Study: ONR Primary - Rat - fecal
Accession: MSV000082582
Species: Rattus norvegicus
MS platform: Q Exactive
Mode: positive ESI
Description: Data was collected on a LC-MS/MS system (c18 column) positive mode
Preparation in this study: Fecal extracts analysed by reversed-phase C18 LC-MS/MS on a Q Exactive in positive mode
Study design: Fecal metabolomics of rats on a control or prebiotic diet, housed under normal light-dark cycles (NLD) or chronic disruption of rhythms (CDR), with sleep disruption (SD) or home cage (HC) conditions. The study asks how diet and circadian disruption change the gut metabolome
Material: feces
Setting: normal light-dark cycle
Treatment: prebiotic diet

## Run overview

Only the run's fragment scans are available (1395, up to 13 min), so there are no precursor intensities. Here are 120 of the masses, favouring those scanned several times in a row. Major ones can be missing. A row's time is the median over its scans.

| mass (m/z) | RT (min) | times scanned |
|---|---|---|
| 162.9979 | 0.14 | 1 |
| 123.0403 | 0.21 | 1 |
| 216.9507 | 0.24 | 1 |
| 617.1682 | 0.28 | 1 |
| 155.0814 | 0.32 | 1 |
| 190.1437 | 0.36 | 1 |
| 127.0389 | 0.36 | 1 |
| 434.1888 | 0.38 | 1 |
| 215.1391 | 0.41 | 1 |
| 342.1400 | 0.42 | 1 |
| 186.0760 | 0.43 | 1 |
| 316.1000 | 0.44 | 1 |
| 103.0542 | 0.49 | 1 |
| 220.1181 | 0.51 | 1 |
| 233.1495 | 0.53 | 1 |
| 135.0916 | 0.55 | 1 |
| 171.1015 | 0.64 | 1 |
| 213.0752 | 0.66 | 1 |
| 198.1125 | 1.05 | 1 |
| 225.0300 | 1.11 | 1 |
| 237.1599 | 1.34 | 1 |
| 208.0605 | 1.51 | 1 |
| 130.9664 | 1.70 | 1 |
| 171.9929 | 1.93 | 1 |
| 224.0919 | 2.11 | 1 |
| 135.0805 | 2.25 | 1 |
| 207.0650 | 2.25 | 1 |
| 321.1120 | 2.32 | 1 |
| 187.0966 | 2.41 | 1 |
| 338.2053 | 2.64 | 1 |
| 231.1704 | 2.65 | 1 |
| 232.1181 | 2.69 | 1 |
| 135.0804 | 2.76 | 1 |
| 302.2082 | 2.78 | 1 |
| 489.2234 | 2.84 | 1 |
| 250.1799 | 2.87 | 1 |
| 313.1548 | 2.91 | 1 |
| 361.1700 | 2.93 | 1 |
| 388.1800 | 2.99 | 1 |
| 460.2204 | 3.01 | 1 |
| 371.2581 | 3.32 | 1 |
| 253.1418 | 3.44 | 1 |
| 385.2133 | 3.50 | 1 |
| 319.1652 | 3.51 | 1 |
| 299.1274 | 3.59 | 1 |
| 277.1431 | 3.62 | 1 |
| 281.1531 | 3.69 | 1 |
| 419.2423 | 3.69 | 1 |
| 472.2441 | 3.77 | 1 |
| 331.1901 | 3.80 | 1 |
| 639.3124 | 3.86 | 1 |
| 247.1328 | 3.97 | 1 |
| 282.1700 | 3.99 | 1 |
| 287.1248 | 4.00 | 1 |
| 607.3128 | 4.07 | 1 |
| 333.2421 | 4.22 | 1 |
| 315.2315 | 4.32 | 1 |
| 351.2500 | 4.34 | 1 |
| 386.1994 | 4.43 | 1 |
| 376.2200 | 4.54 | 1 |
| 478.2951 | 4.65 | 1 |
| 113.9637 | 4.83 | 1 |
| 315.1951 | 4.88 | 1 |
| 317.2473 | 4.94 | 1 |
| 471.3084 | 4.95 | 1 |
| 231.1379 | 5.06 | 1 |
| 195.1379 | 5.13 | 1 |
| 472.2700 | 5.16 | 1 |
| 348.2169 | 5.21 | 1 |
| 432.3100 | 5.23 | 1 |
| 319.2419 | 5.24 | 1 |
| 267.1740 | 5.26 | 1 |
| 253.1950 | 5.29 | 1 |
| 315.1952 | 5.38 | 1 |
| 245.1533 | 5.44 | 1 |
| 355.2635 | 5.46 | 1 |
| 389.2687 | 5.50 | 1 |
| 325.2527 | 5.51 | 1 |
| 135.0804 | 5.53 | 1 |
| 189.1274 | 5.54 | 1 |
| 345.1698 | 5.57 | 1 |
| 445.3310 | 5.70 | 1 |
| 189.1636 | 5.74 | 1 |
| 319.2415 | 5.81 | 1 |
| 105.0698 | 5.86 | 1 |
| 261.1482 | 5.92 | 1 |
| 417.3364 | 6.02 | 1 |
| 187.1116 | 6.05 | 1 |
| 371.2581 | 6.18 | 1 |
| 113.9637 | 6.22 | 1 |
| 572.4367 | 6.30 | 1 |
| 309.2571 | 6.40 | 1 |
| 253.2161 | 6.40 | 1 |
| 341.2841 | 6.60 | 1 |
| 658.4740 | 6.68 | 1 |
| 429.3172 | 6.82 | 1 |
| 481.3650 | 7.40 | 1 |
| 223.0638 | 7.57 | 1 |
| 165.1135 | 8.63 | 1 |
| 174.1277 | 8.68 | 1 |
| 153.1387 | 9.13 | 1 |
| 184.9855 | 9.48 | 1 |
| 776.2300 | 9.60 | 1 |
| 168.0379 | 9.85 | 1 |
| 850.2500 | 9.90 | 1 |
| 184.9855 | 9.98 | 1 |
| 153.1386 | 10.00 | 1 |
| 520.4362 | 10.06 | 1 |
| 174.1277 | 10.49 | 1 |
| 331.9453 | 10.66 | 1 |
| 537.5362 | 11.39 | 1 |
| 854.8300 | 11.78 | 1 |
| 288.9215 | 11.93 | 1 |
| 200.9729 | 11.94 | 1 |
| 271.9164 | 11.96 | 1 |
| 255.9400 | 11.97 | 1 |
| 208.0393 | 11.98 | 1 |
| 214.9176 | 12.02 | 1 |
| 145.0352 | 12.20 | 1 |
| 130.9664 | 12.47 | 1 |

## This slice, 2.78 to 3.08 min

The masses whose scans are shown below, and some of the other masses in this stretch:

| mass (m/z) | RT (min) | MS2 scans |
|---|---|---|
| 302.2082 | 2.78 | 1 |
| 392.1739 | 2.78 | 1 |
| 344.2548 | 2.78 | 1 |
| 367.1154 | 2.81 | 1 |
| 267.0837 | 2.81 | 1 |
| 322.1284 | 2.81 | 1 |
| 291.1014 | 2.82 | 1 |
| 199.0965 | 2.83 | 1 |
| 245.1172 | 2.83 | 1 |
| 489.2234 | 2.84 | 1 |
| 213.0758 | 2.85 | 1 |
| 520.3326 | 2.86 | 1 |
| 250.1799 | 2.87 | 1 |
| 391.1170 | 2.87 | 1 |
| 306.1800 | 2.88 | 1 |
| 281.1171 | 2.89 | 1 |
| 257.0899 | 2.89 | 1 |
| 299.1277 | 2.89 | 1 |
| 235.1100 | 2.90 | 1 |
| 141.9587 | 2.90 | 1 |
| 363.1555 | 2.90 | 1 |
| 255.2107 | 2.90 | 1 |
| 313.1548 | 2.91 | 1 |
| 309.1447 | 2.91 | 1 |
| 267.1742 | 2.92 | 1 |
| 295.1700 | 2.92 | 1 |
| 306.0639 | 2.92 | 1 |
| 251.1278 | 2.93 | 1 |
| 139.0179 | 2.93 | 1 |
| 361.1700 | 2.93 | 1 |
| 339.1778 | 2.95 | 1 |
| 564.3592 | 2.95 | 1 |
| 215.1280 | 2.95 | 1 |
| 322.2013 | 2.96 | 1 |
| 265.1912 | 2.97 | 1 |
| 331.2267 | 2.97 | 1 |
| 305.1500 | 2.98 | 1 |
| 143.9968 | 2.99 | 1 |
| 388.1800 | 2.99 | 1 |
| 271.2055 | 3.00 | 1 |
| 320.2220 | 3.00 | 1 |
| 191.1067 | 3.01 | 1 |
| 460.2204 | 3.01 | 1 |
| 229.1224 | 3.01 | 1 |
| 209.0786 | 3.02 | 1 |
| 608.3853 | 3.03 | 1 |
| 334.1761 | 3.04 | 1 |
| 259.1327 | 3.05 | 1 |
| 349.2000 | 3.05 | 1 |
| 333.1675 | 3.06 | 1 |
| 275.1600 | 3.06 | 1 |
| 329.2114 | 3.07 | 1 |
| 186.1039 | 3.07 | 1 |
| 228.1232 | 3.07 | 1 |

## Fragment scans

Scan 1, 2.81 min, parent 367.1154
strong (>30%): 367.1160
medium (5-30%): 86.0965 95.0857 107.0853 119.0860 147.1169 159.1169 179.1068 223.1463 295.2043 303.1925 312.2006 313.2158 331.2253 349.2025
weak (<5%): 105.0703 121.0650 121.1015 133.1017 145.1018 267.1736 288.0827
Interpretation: Low-mass fragments fit 159.1169 C12H15+, 147.1169 C11H15+, 145.1018 C11H13+, 133.1017 C10H13+, 121.1015 C9H13+, 121.0650 C8H9O+, 119.0860 C9H11+, 107.0853 C8H11+, 105.0703 C8H9+, 95.0857 C7H11+, 86.0965 C5H12N+.

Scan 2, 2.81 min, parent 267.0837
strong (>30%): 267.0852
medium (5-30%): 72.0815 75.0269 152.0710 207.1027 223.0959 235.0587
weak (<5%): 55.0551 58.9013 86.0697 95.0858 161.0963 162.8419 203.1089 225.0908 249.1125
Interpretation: Composition C11H16NaO6+; not identified further. This ion alone may not settle the call.

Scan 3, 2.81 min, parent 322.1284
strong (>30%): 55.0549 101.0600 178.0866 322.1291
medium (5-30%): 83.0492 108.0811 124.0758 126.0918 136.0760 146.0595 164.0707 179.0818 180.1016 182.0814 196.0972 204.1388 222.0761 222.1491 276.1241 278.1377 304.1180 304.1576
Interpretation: Composition C16H20NO6+; not identified further. Estimated probability 0.98.
Peak formulas, by exact mass: 55.0549 = C4H7+; 83.0492 = C5H7O+; 101.0600 = C5H9O2+; 108.0811 = C7H10N+; 124.0758 = C7H10NO+; 126.0918 = C7H12NO+; 136.0760 = C8H10NO+; 146.0595 = C9H8NO+; 164.0707 = C9H10NO2+; 178.0866 = C10H12NO2+; 180.1016 = C10H14NO2+; 182.0814 = C9H12NO3+; 196.0972 = C10H14NO3+; 204.1388 = C13H18NO+; 222.0761 = C11H12NO4+; 222.1491 = C13H20NO2+ (C3O4 lost); 276.1241 = C15H18NO4+ (CH2O2 lost); 304.1180 = C16H18NO5+ (H2O lost); 322.1291 = precursor

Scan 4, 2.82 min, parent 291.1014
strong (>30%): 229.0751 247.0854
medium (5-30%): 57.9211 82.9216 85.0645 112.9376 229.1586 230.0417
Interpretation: Tentative composition C19H15O3+. This ion alone may not settle the call. Much of the strong signal is not assigned to this ion.

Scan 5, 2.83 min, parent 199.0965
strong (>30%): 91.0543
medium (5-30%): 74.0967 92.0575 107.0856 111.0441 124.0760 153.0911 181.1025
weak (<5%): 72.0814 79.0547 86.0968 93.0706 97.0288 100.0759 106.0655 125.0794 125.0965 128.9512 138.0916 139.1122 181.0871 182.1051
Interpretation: C10H15O4+; most likely C10H14O4 as [M+H]+. No structure assigned. Estimated probability 0.91.
Peak formulas, by exact mass: 91.0543 = C7H7+; 107.0856 = C8H11+ (C2H4O4 lost); 111.0441 = C6H7O2+ (C4H8O2 lost); 153.0911 = C9H13O2+ (CH2O2 lost); 181.0871 = C10H13O3+ (H2O lost)

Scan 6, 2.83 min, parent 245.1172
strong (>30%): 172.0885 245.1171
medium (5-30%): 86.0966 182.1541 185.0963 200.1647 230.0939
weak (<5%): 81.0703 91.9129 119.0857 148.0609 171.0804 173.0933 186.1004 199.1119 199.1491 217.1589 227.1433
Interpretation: Composition C15H17O3+; not identified further. Estimated probability 0.99.
Peak formulas, by exact mass: 172.0885 = C12H12O+•; 185.0963 = C13H13O+ (C2H4O2 lost); 199.1119 = C14H15O+ (CH2O2 lost); 230.0939 = C14H14O3+•; 245.1171 = precursor

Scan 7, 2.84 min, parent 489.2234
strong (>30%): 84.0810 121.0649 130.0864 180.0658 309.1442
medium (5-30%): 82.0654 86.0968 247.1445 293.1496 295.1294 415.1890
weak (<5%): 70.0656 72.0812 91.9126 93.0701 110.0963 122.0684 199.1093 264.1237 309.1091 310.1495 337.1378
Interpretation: Tentative formulas, best first: C25H33N2O8+, score 0.59. If C25H33N2O8+: assigned ions: 309.1442 C15H21N2O5+, 295.1294 C14H19N2O5+, 293.1496 C15H21N2O4+, 247.1445 C14H19N2O2+, 180.0658 C9H10NO3+, 130.0864 C6H12NO2+, 121.0649 C8H9O+, 86.0968 C5H12N+, 84.0810 C5H10N+, 82.0654 C5H8N+, 72.0812 C4H10N+.

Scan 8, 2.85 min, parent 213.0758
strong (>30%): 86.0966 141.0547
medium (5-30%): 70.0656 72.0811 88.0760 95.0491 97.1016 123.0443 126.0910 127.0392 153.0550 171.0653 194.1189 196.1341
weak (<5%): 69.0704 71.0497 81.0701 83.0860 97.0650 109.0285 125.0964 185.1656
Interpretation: Mass differences fit C2H2O to 171.0653, C2H4O2 to 153.0550. Low-mass fragments fit 153.0550 C8H9O3+, 141.0547 C7H9O3+, 127.0392 C6H7O3+, 123.0443 C7H7O2+, 95.0491 C6H7O+, 70.0656 C4H8N+.

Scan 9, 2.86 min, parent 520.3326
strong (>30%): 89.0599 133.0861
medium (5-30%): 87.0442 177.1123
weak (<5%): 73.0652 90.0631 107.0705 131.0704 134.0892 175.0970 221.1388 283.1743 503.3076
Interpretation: [M+NH4]+ of undecaethylene glycol (C22H46O12); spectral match. C(COCCOCCOCCOCCOCCOCCOCCOCCOCCO)OCCO. Compound class: Organooxygen compounds.
Peak formulas, by exact mass: 73.0652 = C4H9O+; 87.0442 = C4H7O2+; 89.0599 = C4H9O2+; 131.0704 = C6H11O3+; 133.0861 = C6H13O3+; 175.0970 = C8H15O4+; 177.1123 = C8H17O4+; 221.1388 = C10H21O5+; 503.3076 = C22H47O12+ (NH3 lost)

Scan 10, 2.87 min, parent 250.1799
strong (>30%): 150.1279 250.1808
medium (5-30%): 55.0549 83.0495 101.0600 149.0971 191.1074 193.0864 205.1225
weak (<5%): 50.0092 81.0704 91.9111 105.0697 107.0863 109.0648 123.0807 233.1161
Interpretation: Composition C15H24NO2+; not identified further. Estimated probability 0.99.
Peak formulas, by exact mass: 55.0549 = C4H7+; 81.0704 = C6H9+; 83.0495 = C5H7O+; 101.0600 = C5H9O2+; 105.0697 = C8H9+; 107.0863 = C8H11+; 109.0648 = C7H9O+; 123.0807 = C8H11O+; 149.0971 = C10H13O+; 150.1279 = C10H16N+; 191.1074 = C12H15O2+ (C3H9N lost); 205.1225 = C13H17O2+ (C2H7N lost); 250.1808 = precursor

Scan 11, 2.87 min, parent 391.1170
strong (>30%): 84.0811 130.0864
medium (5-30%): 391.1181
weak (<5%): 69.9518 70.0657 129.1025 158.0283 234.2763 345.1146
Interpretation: Low-mass fragments fit 130.0864 C6H12NO2+, 84.0811 C5H10N+.

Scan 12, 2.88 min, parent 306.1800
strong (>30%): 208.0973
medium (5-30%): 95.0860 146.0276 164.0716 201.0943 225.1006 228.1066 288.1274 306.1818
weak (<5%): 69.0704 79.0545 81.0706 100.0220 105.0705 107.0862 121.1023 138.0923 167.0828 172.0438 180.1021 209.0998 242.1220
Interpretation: Tentative composition C16H24N3O3+. This scan alone may not settle the call. Estimated probability 0.77.
Peak formulas, by exact mass: 95.0860 = C7H11+; 164.0716 = C9H10NO2+; 180.1021 = C10H14NO2+; 208.0973 = C11H14NO3+ (C5H10N2 lost); 306.1818 = precursor

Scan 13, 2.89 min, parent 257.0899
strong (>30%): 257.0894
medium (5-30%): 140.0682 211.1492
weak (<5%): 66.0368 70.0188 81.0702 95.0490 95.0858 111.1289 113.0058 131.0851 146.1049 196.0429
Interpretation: Tentative composition C12H14N2NaO3+. This scan alone may not settle the call.

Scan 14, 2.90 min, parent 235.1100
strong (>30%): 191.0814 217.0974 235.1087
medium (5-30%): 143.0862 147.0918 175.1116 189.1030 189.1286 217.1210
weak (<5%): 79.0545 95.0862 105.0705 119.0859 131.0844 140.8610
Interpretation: C12H15N2O3+; most likely C12H14N2O3 as [M+H]+. No structure assigned. Estimated probability 0.84.
Peak formulas, by exact mass: 79.0545 = C6H7+; 95.0862 = C7H11+; 105.0705 = C8H9+; 119.0859 = C9H11+; 143.0862 = C11H11+ (CH4N2O3 lost); 147.0918 = C9H11N2+ (C3H4O3 lost); 189.1030 = C11H13N2O+ (CH2O2 lost); 191.0814 = C10H11N2O2+ (C2H4O lost); 217.0974 = C12H13N2O2+ (H2O lost); 235.1087 = precursor

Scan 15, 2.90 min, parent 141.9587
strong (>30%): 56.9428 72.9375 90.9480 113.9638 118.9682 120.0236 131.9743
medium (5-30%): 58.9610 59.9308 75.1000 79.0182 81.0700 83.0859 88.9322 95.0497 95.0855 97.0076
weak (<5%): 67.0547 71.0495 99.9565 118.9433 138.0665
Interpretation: Likely inorganic or metal-containing ion. Estimated probability 0.80.

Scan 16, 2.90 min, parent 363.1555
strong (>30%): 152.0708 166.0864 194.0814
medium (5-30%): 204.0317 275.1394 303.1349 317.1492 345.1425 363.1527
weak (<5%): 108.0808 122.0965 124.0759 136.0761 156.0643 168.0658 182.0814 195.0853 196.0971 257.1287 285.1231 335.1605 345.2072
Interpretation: Tentative composition C18H23N2O6+. Estimated probability 0.50.
Peak formulas, by exact mass: 124.0759 = C7H10NO+; 136.0761 = C8H10NO+; 152.0708 = C8H10NO2+; 166.0864 = C9H12NO2+; 194.0814 = C10H12NO3+; 275.1394 = C15H19N2O3+ (C3H4O3 lost); 303.1349 = C16H19N2O4+ (C2H4O2 lost); 317.1492 = C17H21N2O4+ (CH2O2 lost); 335.1605 = C17H23N2O5+ (CO lost); 363.1527 = precursor

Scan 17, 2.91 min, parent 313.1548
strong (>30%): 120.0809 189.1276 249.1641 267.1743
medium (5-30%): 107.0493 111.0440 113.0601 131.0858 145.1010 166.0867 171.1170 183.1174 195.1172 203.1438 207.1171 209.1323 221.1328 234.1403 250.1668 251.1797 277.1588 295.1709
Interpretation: Likely Phe-Phe, NC(Cc1ccccc1)C(=O)NC(Cc1ccccc1)C(=O)O or a close isomer (C18H20N2O3, [M+H]+).

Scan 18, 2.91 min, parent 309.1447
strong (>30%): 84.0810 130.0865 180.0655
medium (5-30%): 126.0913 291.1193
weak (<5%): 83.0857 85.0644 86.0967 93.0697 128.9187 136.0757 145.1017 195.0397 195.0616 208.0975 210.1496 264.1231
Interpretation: Tentative formulas, best first: C15H21N2O5+, score 0.84. The first would be C15H20N2O5 as [M+H]+. If C15H21N2O5+: fragments: 180.0655 C9H10NO3+, 130.0865 C6H12NO2+, 126.0913 C7H12NO+, 84.0810 C5H10N+.

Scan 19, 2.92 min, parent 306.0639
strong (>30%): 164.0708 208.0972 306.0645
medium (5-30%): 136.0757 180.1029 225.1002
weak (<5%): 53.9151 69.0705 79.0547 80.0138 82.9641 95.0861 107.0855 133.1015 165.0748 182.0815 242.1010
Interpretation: Tentative formulas, best first: C11H16NO7S+, score 0.90. The first would be C11H15NO7S as [M+H]+. If C11H16NO7S+: assigned product ions: 208.0972 C11H14NO3+, 182.0815 C9H12NO3+, 180.1029 C10H14NO2+, 164.0708 C9H10NO2+, 136.0757 C8H10NO+.

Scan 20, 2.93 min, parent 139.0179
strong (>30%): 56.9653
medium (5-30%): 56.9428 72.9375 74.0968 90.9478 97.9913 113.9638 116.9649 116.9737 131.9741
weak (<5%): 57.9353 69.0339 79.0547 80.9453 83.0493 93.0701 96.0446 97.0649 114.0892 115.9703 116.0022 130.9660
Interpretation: Likely inorganic or metal-containing ion. Estimated probability 0.80.

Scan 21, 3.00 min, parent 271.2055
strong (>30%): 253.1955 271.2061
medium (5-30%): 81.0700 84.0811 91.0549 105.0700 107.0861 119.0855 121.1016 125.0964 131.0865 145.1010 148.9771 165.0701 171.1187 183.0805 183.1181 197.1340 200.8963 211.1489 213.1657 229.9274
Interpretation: Mass differences fit H2O to 253.1955. Low-mass fragments fit 145.1010 C11H13+, 125.0964 C8H13O+, 121.1016 C9H13+, 119.0855 C9H11+, 107.0861 C8H11+, 105.0700 C8H9+, 91.0549 C7H7+, 81.0700 C6H9+.

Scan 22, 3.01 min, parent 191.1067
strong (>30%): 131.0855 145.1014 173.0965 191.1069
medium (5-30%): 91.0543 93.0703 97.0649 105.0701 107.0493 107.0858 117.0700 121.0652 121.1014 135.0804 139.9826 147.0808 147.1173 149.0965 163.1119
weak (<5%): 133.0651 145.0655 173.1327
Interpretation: Composition C12H15O2+; not identified further. Estimated probability 1.00.
Peak formulas, by exact mass: 91.0543 = C7H7+; 93.0703 = C7H9+ (C5H6O2 lost); 97.0649 = C6H9O+ (C6H6O lost); 105.0701 = C8H9+ (C4H6O2 lost); 107.0493 = C7H7O+ (C5H8O lost); 107.0858 = C8H11+ (C4H4O2 lost); 117.0700 = C9H9+ (C3H6O2 lost); 121.0652 = C8H9O+ (C4H6O lost); 121.1014 = C9H13+ (C3H2O2 lost); 131.0855 = C10H11+ (C2H4O2 lost); 133.0651 = C9H9O+ (C3H6O lost); 135.0804 = C9H11O+ (C3H4O lost); 145.0655 = C10H9O+ (C2H6O lost); 145.1014 = C11H13+ (CH2O2 lost); 147.0808 = C10H11O+ (C2H4O lost); 147.1173 = C11H15+ (CO2 lost); 149.0965 = C10H13O+ (C2H2O lost); 163.1119 = C11H15O+ (CO lost); 173.0965 = C12H13O+ (H2O lost); 191.1069 = precursor

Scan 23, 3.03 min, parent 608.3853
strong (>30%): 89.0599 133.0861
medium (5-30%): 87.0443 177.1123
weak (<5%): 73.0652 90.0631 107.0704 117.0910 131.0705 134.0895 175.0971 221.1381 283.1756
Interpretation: Tentative: HO-PEG13-OH (C26H54O14, [M+NH4]+), OCCOCCOCCOCCOCCOCCOCCOCCOCCOCCOCCOCCOCCO, or a close isomer.
Peak formulas, by exact mass: 73.0652 = C4H9O+; 87.0443 = C4H7O2+; 89.0599 = C4H9O2+; 117.0910 = C6H13O2+; 133.0861 = C6H13O3+; 177.1123 = C8H17O4+; 221.1381 = C10H21O5+

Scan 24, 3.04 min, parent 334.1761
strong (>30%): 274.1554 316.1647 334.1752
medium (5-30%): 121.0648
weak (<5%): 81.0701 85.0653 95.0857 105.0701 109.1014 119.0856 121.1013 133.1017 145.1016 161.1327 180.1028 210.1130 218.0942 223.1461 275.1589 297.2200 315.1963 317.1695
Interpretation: Tentative composition C17H24N3O4+. Estimated probability 0.54.
Peak formulas, by exact mass: 81.0701 = C6H9+; 95.0857 = C7H11+; 105.0701 = C8H9+; 119.0856 = C9H11+; 121.0648 = C8H9O+; 121.1013 = C9H13+; 145.1016 = C11H13+; 161.1327 = C12H17+; 180.1028 = C10H14NO2+; 210.1130 = C11H16NO3+; 274.1554 = C15H20N3O2+ (C2H4O2 lost); 316.1647 = C17H22N3O3+ (H2O lost); 334.1752 = precursor

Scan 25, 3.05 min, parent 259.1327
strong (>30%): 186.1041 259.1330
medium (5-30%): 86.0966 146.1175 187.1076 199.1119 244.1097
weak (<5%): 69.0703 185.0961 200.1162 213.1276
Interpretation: Precursor ion composition C16H19O3+; no structure assigned.
Peak formulas, by exact mass: 186.1041 = C13H14O+•; 199.1119 = C14H15O+ (C2H4O2 lost); 244.1097 = C15H16O3+•; 259.1330 = precursor

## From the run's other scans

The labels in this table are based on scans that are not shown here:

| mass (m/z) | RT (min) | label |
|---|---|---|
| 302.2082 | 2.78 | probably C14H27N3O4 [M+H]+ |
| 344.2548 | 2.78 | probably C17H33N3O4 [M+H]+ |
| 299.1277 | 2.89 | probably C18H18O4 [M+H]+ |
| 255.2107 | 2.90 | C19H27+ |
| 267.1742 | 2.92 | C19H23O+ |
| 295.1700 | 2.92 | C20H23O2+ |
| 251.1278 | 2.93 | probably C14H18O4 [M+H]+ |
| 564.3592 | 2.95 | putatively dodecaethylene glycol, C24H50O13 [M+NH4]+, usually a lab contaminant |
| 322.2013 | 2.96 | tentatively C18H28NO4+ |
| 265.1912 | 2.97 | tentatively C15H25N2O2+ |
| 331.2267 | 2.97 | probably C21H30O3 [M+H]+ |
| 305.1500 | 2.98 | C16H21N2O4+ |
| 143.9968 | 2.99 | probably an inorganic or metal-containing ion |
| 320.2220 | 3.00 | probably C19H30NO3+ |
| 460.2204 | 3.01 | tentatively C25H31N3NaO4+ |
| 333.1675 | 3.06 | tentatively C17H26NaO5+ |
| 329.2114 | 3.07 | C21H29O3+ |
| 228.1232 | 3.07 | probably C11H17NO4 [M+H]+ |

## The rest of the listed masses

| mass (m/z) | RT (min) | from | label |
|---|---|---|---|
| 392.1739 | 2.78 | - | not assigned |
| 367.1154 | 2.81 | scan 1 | not assigned |
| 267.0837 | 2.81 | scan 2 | probably C11H16NaO6+ |
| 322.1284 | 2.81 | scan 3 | C16H20NO6+ |
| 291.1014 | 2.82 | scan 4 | tentatively C19H15O3+ (the spectrum may be mixed) |
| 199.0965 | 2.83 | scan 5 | probably C10H14O4 [M+H]+ |
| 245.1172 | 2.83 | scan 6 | C15H17O3+ |
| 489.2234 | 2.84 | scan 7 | not assigned |
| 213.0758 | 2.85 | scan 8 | not assigned |
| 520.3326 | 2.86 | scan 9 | putatively undecaethylene glycol, C22H46O12 [M+NH4]+, usually a lab contaminant |
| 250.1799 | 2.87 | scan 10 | C15H24NO2+ |
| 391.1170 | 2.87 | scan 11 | not assigned |
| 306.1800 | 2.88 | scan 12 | tentatively C16H24N3O3+ |
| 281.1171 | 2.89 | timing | probably [M+H-H2O]+ of the molecule that gives 299.1277 (C18H18O4) |
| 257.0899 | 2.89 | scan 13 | tentatively C12H14N2NaO3+ |
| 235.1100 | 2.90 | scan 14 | probably C12H14N2O3 [M+H]+ |
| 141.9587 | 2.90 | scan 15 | probably an inorganic or metal-containing ion |
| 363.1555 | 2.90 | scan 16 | tentatively C18H23N2O6+ |
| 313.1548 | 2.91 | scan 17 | likely Phe-Phe or an isomer, C18H20N2O3 [M+H]+ |
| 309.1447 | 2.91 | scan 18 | not assigned |
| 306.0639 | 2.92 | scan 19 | not assigned |
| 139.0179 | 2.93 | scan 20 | probably an inorganic or metal-containing ion |
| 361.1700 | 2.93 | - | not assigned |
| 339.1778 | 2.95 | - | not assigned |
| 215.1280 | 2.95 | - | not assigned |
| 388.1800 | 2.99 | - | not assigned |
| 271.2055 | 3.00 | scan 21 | not assigned |
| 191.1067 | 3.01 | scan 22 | C12H15O2+ |
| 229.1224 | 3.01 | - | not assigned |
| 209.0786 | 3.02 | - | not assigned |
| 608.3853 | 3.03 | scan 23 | tentatively HO-PEG13-OH or an isomer, C26H54O14 [M+NH4]+, usually a lab contaminant |
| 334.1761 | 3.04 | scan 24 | tentatively C17H24N3O4+ |
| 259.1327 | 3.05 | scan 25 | C16H19O3+ |
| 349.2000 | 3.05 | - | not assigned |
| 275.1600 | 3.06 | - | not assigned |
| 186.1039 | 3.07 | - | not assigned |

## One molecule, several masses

- At 2.89 min, 2 masses probably come from one molecule, C18H18O4: 299.1277 [M+H]+ and 281.1171 [M+H-H2O]+.